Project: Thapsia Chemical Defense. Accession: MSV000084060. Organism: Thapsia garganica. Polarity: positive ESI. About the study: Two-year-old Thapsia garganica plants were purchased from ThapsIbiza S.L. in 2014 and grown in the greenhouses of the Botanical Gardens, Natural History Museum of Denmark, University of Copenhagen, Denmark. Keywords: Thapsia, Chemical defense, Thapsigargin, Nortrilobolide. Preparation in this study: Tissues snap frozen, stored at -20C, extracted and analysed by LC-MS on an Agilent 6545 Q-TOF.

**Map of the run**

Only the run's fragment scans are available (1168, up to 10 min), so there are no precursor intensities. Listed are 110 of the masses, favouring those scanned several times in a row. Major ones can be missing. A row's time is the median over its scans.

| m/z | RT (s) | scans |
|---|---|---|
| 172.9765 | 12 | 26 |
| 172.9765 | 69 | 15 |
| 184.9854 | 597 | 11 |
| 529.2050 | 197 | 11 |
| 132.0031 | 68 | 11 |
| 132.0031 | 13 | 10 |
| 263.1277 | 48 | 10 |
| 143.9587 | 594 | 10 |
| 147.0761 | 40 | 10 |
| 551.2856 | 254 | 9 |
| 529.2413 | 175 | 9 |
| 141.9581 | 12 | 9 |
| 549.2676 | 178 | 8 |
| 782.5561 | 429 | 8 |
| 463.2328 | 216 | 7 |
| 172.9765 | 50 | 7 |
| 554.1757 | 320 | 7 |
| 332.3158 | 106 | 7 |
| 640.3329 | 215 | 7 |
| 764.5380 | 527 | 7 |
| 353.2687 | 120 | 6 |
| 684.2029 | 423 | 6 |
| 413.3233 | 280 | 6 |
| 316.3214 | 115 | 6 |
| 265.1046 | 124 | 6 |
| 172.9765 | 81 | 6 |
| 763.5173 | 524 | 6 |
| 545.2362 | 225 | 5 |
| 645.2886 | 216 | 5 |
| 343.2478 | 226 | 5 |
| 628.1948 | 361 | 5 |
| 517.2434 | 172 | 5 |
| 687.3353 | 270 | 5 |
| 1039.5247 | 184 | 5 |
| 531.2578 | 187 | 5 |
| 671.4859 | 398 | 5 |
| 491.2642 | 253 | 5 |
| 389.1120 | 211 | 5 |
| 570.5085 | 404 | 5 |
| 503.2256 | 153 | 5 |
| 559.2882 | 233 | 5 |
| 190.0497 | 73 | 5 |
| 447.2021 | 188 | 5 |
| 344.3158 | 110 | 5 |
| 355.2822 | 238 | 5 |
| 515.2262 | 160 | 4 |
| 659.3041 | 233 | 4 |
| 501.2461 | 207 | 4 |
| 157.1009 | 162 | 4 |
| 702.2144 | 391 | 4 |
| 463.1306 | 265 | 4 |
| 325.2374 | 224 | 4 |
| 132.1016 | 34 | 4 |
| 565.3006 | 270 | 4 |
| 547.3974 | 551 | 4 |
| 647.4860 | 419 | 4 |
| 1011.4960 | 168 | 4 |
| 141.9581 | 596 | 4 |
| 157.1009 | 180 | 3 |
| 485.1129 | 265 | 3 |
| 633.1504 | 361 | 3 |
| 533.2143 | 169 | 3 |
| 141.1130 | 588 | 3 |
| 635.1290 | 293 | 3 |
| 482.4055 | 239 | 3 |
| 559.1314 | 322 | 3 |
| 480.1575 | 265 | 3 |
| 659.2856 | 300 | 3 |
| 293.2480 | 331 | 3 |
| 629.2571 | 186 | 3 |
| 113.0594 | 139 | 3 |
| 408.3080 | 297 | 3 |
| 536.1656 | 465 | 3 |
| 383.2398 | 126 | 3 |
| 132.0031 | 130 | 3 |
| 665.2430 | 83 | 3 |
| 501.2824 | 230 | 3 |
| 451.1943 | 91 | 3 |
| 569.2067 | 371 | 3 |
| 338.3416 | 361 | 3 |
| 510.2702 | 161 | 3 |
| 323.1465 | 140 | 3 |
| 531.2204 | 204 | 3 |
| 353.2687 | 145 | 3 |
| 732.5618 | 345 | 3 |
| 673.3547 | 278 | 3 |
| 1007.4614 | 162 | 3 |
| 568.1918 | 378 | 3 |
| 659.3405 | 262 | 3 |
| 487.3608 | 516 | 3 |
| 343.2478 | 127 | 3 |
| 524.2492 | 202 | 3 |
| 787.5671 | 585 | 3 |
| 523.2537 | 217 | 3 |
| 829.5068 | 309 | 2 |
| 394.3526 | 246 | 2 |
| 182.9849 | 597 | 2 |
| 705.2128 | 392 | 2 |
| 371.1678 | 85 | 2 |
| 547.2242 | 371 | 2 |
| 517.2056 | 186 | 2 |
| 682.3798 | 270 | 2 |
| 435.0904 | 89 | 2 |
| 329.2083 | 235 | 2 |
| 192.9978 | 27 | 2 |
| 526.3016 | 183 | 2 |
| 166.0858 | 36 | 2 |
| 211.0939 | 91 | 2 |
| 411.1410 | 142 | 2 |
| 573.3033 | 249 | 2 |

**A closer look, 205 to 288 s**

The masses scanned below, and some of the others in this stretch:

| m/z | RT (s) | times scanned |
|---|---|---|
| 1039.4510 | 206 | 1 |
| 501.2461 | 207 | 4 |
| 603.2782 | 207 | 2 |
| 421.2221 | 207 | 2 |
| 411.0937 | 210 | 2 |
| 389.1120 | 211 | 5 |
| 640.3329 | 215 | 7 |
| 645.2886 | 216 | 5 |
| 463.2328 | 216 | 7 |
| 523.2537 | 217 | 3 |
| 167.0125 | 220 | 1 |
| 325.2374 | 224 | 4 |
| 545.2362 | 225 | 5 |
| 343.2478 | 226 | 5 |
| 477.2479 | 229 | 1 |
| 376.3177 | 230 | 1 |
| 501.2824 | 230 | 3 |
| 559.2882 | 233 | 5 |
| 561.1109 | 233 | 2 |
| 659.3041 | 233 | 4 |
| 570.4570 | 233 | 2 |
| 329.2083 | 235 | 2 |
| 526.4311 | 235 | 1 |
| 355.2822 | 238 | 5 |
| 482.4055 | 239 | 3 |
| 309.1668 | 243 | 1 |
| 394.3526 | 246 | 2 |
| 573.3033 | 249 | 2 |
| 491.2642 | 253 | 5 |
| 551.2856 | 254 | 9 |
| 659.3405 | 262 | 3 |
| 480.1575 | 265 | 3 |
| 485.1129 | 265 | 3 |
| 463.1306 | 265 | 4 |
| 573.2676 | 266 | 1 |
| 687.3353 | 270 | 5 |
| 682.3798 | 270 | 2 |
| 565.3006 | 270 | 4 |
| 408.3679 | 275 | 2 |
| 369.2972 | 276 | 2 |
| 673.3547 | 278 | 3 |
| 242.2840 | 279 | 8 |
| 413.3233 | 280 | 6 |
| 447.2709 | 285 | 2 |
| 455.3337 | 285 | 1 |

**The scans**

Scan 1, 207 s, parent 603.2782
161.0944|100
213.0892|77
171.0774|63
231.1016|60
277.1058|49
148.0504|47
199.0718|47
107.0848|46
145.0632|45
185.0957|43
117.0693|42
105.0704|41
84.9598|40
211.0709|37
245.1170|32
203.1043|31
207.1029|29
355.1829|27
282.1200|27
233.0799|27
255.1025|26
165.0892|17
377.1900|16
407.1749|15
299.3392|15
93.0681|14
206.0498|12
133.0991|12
[M+Na]+ of C30H44O11; a weak lead is CC=C(C)C(=O)OC1C(C)=C2C(C1OC(=O)CCCCCCC)C(C)(OC(C)=O)CC(O)C1(O)C2OC(=O)C1(C)O or something close to it. A better scan would help confirm this. Confidence 0.50.
Chance of each structure for C30H44O11 [M+Na]+:
  0.31 CC=C(C)C(=O)OC1C(C)=C2C(C1OC(=O)CCCCCCC)C(C)(OC(C)=O)CC(O)C1(O)C2OC(=O)C1(C)O
  0.06 CC=C(C)C(=O)OC1C(C)=C2C(C1OC(=O)CCCCCCC)C(C)(OC(C)=O)CC1OC(=O)C(C)(O)C1(O)C2O
  0.63 not listed
Peak assignments:
  105.0704: C8H9+
  107.0848: C8H11+
  117.0693: C9H9+
  145.0632: C8H10NaO+
  148.0504: C9H8O2+•
  161.0944: C9H14NaO+
  165.0892: C8H14NaO2+
  171.0774: C10H12NaO+
  185.0957: C13H13O+
  199.0718: C11H12NaO2+
  203.1043: C11H16NaO2+
  211.0709: C12H12NaO2+
  231.1016: C14H15O3+
  233.0799: C13H13O4+
  245.1170: C15H17O3+
  255.1025: C16H15O3+
  282.1200: C16H19NaO3+•
  377.1900: C19H30NaO6+

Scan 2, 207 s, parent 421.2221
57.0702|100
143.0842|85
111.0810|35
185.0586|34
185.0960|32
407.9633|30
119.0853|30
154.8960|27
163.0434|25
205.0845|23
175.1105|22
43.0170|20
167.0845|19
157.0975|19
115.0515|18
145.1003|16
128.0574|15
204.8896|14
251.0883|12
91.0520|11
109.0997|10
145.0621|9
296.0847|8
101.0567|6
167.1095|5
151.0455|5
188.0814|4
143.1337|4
Ion formula probably C23H33O7+. A better scan would help confirm this. Confidence 0.80.
Peak assignments:
  43.0170: C2H3O+
  57.0702: C4H9+
  109.0997: C8H13+
  111.0810: C7H11O+
  119.0853: C9H11+
  143.0842: C11H11+
  145.1003: C11H13+
  167.0845: C13H11+
  175.1105: C12H15O+
  185.0586: C12H9O2+
  185.0960: C13H13O+
  205.0845: C12H13O3+

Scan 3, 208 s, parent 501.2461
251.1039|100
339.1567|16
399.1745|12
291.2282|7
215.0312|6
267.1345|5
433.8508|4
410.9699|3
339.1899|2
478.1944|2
Ranked ion formulas (unconfirmed): C26H38NaO8+ 0.33.

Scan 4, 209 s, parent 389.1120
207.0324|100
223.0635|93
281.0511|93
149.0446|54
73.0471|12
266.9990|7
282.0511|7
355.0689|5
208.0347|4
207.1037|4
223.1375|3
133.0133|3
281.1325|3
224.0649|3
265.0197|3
Likely siloxane background ion. Confidence 0.95.

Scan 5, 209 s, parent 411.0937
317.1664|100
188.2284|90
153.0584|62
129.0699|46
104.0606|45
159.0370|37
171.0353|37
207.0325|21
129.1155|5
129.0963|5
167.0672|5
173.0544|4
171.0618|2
Likely siloxane background ion. A better scan would help confirm this. Confidence 0.93.

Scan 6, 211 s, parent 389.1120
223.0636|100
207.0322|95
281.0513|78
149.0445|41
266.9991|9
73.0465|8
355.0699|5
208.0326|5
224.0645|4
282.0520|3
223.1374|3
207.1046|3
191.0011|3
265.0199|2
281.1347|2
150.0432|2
Likely siloxane background ion. Confidence 0.95.

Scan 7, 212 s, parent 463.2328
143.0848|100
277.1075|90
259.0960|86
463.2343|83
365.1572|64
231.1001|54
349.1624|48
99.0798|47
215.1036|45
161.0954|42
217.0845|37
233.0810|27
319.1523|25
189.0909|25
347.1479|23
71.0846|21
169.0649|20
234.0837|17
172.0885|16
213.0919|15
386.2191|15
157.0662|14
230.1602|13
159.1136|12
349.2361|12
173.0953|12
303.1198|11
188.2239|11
Ion formula probably C25H35O8+. A better scan would help confirm this. Confidence 0.74.
Peak assignments:
  71.0846: C5H11+
  99.0798: C6H11O+
  143.0848: C11H11+
  161.0954: C11H13O+
  169.0649: C12H9O+
  172.0885: C12H12O+•
  173.0953: C12H13O+
  189.0909: C12H13O2+
  213.0919: C14H13O2+
  217.0845: C13H13O3+
  231.1001: C14H15O3+
  233.0810: C13H13O4+
  259.0960: C15H15O4+
  277.1075: C15H17O5+
  303.1198: C17H19O5+
  319.1523: C18H23O5+
  347.1479: C19H23O6+
  349.1624: C19H25O6+
  349.2361: C21H33O4+
  365.1572: C19H25O7+
  463.2343: C25H35O8+ (precursor)

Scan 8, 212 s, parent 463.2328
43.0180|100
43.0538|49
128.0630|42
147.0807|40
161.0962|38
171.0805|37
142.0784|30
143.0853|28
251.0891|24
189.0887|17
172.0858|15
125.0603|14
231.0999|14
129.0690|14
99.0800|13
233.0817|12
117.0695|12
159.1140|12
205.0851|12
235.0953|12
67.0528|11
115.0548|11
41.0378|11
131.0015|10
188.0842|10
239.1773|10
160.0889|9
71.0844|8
Ion formula probably C25H35O8+. A better scan would help confirm this. Confidence 0.73.
Peak assignments:
  41.0378: C3H5+
  43.0180: C2H3O+
  43.0538: C3H7+
  71.0844: C5H11+
  99.0800: C6H11O+
  115.0548: C9H7+
  117.0695: C9H9+
  125.0603: C7H9O2+
  142.0784: C11H10+•
  143.0853: C11H11+
  147.0807: C10H11O+
  161.0962: C11H13O+
  171.0805: C12H11O+
  205.0851: C12H13O3+
  231.0999: C14H15O3+
  233.0817: C13H13O4+
  235.0953: C13H15O4+
  239.1773: C18H23+
  251.0891: C13H15O5+

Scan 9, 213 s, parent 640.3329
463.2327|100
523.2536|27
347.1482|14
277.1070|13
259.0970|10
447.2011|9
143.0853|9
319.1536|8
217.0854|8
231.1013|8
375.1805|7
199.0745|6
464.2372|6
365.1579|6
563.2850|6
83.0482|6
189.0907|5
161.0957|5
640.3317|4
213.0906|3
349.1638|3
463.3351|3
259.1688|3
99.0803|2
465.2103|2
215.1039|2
C32H50NO12+; most likely C32H46O12 as [M+NH4]+. No structure assigned. Confidence 0.81.
Chance of each structure for C32H46O12 [M+NH4]+:
  0.49 thapsigargicin, CC=C(C)C(=O)OC1C(C)=C2C(C1OC(=O)CCCCC)C(C)(OC(C)=O)CC(OC(=O)CCC)C1(O)C2OC(=O)C1(C)O
  0.51 not listed
Peak assignments:
  83.0482: C5H7O+
  143.0853: C11H11+
  161.0957: C11H13O+
  189.0907: C12H13O2+
  199.0745: C13H11O2+
  217.0854: C13H13O3+
  231.1013: C14H15O3+
  259.0970: C15H15O4+
  277.1070: C15H17O5+
  319.1536: C18H23O5+
  347.1482: C19H23O6+
  365.1579: C19H25O7+
  375.1805: C21H27O6+
  447.2011: C24H31O8+
  463.2327: C25H35O8+
  523.2536: C27H39O10+
  563.2850: C30H43O10+
  640.3317: C32H50NO12+ (precursor)

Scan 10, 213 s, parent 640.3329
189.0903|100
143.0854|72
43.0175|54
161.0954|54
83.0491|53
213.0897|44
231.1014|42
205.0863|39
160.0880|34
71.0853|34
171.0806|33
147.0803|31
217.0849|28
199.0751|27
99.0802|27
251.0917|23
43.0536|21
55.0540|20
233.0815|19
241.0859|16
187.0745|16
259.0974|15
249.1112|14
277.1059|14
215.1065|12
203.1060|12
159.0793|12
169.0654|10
[M+NH4]+ of C32H46O12; a weak lead is thapsigargicin, CC=C(C)C(=O)OC1C(C)=C2C(C1OC(=O)CCCCC)C(C)(OC(C)=O)CC(OC(=O)CCC)C1(O)C2OC(=O)C1(C)O or something close to it. Confidence 0.51.
Chance of each structure for C32H46O12 [M+NH4]+:
  0.38 thapsigargicin, CC=C(C)C(=O)OC1C(C)=C2C(C1OC(=O)CCCCC)C(C)(OC(C)=O)CC(OC(=O)CCC)C1(O)C2OC(=O)C1(C)O
  0.07 CC=C(C)C(=O)OC1C(C)=C2C(C1OC(=O)CCCC)C(C)(OC(C)=O)CC(OC(=O)C(C)CC)C1(O)C2OC(=O)C1(C)O
  0.55 not listed
Peak assignments:
  43.0175: C2H3O+
  43.0536: C3H7+
  55.0540: C4H7+
  71.0853: C5H11+
  83.0491: C5H7O+
  99.0802: C6H11O+
  143.0854: C11H11+
  147.0803: C10H11O+
  159.0793: C11H11O+
  160.0880: C11H12O+•
  161.0954: C11H13O+
  169.0654: C12H9O+
  171.0806: C12H11O+
  187.0745: C12H11O2+
  189.0903: C12H13O2+
  199.0751: C13H11O2+
  203.1060: C13H15O2+
  205.0863: C12H13O3+
  213.0897: C14H13O2+
  215.1065: C14H15O2+
  217.0849: C13H13O3+
  231.1014: C14H15O3+
  233.0815: C13H13O4+
  241.0859: C15H13O3+
  249.1112: C14H17O4+
  251.0917: C13H15O5+
  259.0974: C15H15O4+
  277.1059: C15H17O5+

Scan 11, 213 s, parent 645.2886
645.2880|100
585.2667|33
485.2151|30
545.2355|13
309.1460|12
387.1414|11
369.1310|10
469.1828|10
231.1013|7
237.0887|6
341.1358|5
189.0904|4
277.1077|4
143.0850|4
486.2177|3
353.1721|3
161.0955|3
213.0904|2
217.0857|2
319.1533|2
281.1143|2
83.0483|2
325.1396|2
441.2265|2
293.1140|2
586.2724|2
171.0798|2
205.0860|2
Elutes with scan 10, and the two masses fit one molecule, C32H46O12, as [M+NH4]+ there and [M+Na]+ here. That would make the ion C32H46NaO12+.
Chance of each structure for C32H46O12 [M+Na]+:
  0.43 thapsigargicin, CC=C(C)C(=O)OC1C(C)=C2C(C1OC(=O)CCCCC)C(C)(OC(C)=O)CC(OC(=O)CCC)C1(O)C2OC(=O)C1(C)O
  0.08 CC=C(C)C(=O)OC1C(C)=C2C(C1OC(=O)CCCCCCC)C(C)(OC(C)=O)CC(OC(C)=O)C1(O)C2OC(=O)C1(C)O
  0.05 CC=C(C)C(=O)OC1C(C)=C2C(C1OC(=O)CCCC)C(C)(OC(C)=O)CC(OC(=O)C(C)CC)C1(O)C2OC(=O)C1(C)O
  0.44 not listed
Peak assignments:
  83.0483: C5H7O+
  143.0850: C11H11+
  161.0955: C11H13O+
  171.0798: C12H11O+
  189.0904: C12H13O2+
  205.0860: C12H13O3+
  213.0904: C14H13O2+
  217.0857: C13H13O3+
  231.1013: C14H15O3+
  277.1077: C15H17O5+
  293.1140: C17H18NaO3+
  319.1533: C18H23O5+
  325.1396: C18H22NaO4+
  469.1828: C24H30NaO8+
  645.2880: C32H46NaO12+ (precursor)

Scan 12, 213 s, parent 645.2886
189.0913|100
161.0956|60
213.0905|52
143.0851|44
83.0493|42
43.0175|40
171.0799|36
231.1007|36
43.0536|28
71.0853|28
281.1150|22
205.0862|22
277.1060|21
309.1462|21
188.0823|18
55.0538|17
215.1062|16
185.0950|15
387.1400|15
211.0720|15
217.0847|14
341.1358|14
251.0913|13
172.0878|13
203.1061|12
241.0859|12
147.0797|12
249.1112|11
Comes out with scan 10, and the two masses fit one molecule, C32H46O12, as [M+NH4]+ there and [M+Na]+ here. [M+Na]+ of C32H46O12; a weak lead is thapsigargicin, CC=C(C)C(=O)OC1C(C)=C2C(C1OC(=O)CCCCC)C(C)(OC(C)=O)CC(OC(=O)CCC)C1(O)C2OC(=O)C1(C)O or something close to it. Another ion of the same compound would help confirm this. Confidence 0.51.
Peak assignments:
  43.0175: C2H3O+
  43.0536: C3H7+
  55.0538: C4H7+
  71.0853: C5H11+
  83.0493: C5H7O+
  143.0851: C11H11+
  147.0797: C10H11O+
  161.0956: C11H13O+
  171.0799: C12H11O+
  172.0878: C12H12O+•
  185.0950: C13H13O+
  188.0823: C12H12O2+•
  189.0913: C12H13O2+
  203.1061: C13H15O2+
  205.0862: C12H13O3+
  211.0720: C12H12NaO2+
  213.0905: C14H13O2+
  215.1062: C14H15O2+
  217.0847: C13H13O3+
  231.1007: C14H15O3+
  241.0859: C15H13O3+
  249.1112: C14H17O4+
  251.0913: C13H15O5+
  277.1060: C15H17O5+

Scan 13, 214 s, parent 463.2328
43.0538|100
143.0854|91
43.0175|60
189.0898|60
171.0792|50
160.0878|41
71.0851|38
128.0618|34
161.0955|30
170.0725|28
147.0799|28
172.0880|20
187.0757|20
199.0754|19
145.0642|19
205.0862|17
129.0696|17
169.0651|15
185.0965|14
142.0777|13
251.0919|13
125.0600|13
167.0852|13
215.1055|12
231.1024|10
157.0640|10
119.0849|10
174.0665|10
Ion formula probably C25H35O8+. A better scan would help confirm this. Confidence 0.76.
Peak assignments:
  43.0175: C2H3O+
  43.0538: C3H7+
  71.0851: C5H11+
  119.0849: C9H11+
  125.0600: C7H9O2+
  128.0618: C10H8+•
  129.0696: C10H9+
  142.0777: C11H10+•
  143.0854: C11H11+
  145.0642: C10H9O+
  147.0799: C10H11O+
  157.0640: C11H9O+
  160.0878: C11H12O+•
  161.0955: C11H13O+
  167.0852: C13H11+
  169.0651: C12H9O+
  170.0725: C12H10O+•
  171.0792: C12H11O+
  172.0880: C12H12O+•
  185.0965: C13H13O+
  187.0757: C12H11O2+
  189.0898: C12H13O2+
  199.0754: C13H11O2+
  205.0862: C12H13O3+
  215.1055: C14H15O2+
  231.1024: C14H15O3+
  251.0919: C13H15O5+

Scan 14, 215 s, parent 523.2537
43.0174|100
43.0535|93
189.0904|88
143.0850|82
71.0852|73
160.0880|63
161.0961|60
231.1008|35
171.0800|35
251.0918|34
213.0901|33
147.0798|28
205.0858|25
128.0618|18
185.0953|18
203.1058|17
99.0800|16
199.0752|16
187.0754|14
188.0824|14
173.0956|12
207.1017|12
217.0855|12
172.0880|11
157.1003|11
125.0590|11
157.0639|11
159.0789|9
Ion formula probably C27H39O10+. Confidence 0.80.
Peak assignments:
  43.0174: C2H3O+
  43.0535: C3H7+
  71.0852: C5H11+
  99.0800: C6H11O+
  125.0590: C7H9O2+
  128.0618: C10H8+•
  143.0850: C11H11+
  147.0798: C10H11O+
  157.0639: C11H9O+
  157.1003: C12H13+
  159.0789: C11H11O+
  160.0880: C11H12O+•
  161.0961: C11H13O+
  171.0800: C12H11O+
  172.0880: C12H12O+•
  173.0956: C12H13O+
  185.0953: C13H13O+
  187.0754: C12H11O2+
  188.0824: C12H12O2+•
  189.0904: C12H13O2+
  199.0752: C13H11O2+
  203.1058: C13H15O2+
  205.0858: C12H13O3+
  207.1017: C12H15O3+
  213.0901: C14H13O2+
  217.0855: C13H13O3+
  231.1008: C14H15O3+
  251.0918: C13H15O5+

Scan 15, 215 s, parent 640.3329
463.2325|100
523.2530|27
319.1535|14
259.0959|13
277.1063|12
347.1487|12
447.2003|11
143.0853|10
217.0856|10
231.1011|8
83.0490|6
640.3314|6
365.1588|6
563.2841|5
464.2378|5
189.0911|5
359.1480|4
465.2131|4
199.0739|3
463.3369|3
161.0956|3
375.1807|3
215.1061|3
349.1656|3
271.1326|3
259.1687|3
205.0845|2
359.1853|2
C32H50NO12+; most likely C32H46O12 as [M+NH4]+. No structure assigned. Confidence 0.81.
Chance of each structure for C32H46O12 [M+NH4]+:
  0.49 thapsigargicin, CC=C(C)C(=O)OC1C(C)=C2C(C1OC(=O)CCCCC)C(C)(OC(C)=O)CC(OC(=O)CCC)C1(O)C2OC(=O)C1(C)O
  0.51 not listed
Peak assignments:
  83.0490: C5H7O+
  143.0853: C11H11+
  189.0911: C12H13O2+
  217.0856: C13H13O3+
  231.1011: C14H15O3+
  259.0959: C15H15O4+
  277.1063: C15H17O5+
  319.1535: C18H23O5+
  347.1487: C19H23O6+
  365.1588: C19H25O7+
  447.2003: C24H31O8+
  463.2325: C25H35O8+
  523.2530: C27H39O10+
  563.2841: C30H43O10+
  640.3314: C32H50NO12+ (precursor)

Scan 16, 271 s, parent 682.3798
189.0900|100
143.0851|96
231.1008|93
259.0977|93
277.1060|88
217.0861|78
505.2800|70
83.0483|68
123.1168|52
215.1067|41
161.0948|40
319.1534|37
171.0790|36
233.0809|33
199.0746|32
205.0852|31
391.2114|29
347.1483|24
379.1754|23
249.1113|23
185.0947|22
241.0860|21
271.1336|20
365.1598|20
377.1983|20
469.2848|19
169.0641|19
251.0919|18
The ion is C35H56NO12+. Confidence 0.99. Likely class: Carboxylic acids and derivatives.
Peak assignments:
  83.0483: C5H7O+
  123.1168: C9H15+
  143.0851: C11H11+
  161.0948: C11H13O+
  169.0641: C12H9O+
  171.0790: C12H11O+
  185.0947: C13H13O+
  189.0900: C12H13O2+
  199.0746: C13H11O2+
  205.0852: C12H13O3+
  215.1067: C14H15O2+
  217.0861: C13H13O3+
  231.1008: C14H15O3+
  233.0809: C13H13O4+
  241.0860: C15H13O3+
  249.1113: C14H17O4+
  251.0919: C13H15O5+
  271.1336: C17H19O3+
  277.1060: C15H17O5+
  319.1534: C18H23O5+
  347.1483: C19H23O6+
  365.1598: C19H25O7+
  379.1754: C20H27O7+
  391.2114: C22H31O6+
  505.2800: C28H41O8+

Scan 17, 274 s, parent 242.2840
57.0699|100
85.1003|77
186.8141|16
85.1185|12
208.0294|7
The ion is C16H36N+. Confidence 1.00.
Peak assignments:
  57.0699: C4H9+
  85.1003: C6H13+

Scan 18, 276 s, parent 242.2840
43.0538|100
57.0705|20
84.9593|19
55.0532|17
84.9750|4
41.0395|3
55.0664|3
The ion is C16H36N+. Confidence 1.00. Likely class: Organonitrogen compounds.
Peak assignments:
  43.0538: C3H7+
  55.0532: C4H7+
  57.0705: C4H9+

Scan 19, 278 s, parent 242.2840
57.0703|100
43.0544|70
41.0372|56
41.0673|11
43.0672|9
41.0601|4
The ion is C16H36N+. Confidence 1.00.
Peak assignments:
  43.0544: C3H7+
  57.0703: C4H9+

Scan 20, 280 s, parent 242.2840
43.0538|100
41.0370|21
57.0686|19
The ion is C16H36N+. Confidence 1.00. Likely class: Organonitrogen compounds.
Peak assignments:
  43.0538: C3H7+
  57.0686: C4H9+

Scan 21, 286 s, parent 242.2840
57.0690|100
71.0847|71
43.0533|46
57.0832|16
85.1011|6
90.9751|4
The ion is C16H36N+. Confidence 1.00.
Peak assignments:
  43.0533: C3H7+
  57.0690: C4H9+
  71.0847: C5H11+
  85.1011: C6H13+

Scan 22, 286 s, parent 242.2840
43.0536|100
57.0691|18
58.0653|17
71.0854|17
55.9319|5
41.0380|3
The ion is C16H36N+. Confidence 1.00. Likely class: Organonitrogen compounds.
Peak assignments:
  43.0536: C3H7+
  57.0691: C4H9+
  58.0653: C3H8N+
  71.0854: C5H11+

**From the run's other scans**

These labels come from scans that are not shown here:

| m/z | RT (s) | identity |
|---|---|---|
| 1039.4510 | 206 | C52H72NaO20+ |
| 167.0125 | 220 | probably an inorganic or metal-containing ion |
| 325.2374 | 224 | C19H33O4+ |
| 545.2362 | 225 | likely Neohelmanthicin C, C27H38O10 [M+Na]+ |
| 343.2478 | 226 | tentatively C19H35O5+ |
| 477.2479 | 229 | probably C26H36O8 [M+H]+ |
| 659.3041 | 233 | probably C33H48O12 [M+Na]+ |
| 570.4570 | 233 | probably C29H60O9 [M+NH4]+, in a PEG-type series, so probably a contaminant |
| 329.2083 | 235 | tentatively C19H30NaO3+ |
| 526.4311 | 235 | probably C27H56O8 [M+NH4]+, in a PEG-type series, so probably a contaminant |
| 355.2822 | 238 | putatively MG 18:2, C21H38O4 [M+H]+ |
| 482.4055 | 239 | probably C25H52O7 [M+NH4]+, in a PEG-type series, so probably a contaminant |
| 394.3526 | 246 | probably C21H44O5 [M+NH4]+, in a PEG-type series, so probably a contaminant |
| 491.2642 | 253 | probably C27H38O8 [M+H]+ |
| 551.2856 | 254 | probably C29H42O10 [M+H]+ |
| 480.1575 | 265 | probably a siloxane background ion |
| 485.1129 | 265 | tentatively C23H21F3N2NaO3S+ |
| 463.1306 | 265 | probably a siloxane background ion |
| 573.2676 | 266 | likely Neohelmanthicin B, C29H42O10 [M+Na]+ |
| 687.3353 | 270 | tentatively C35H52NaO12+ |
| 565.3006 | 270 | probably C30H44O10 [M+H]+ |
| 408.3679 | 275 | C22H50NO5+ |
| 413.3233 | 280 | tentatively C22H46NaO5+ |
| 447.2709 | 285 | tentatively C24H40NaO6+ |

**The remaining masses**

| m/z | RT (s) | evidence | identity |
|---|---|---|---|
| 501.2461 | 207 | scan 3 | unlabelled |
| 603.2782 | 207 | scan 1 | tentatively CC=C(C)C(=O)OC1C(C)=C2C(C1OC(=O)CCCCCCC)C(C)(OC(C)=O)CC(O)C1(O)C2OC(=O)C1(C)O or an isomer, C30H44O11 [M+Na]+ |
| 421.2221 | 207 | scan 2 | tentatively C23H33O7+ |
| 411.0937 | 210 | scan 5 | probably a siloxane background ion |
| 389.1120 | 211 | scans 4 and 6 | probably a siloxane background ion |
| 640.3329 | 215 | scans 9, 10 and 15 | tentatively thapsigargicin or an isomer, C32H46O12 [M+NH4]+ |
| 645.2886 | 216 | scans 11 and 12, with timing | probably [M+Na]+ of the molecule that gives 640.3329 (tentatively thapsigargicin or an isomer) |
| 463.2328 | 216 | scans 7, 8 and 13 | tentatively C25H35O8+ |
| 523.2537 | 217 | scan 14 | tentatively C27H39O10+ |
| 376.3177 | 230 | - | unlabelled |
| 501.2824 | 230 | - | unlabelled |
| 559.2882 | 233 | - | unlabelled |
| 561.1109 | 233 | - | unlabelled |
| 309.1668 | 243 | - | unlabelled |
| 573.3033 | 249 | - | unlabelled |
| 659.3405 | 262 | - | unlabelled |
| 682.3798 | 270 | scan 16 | C35H56NO12+ |
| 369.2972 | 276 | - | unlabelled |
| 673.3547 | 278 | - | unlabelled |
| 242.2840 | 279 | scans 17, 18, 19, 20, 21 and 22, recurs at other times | C16H36N+ (perhaps background, or a peak's tail) |
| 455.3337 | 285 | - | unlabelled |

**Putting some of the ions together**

- At 215 s, 2 masses probably come from one molecule, tentatively thapsigargicin or an isomer (C32H46O12): 640.3329 [M+NH4]+ and 645.2886 [M+Na]+.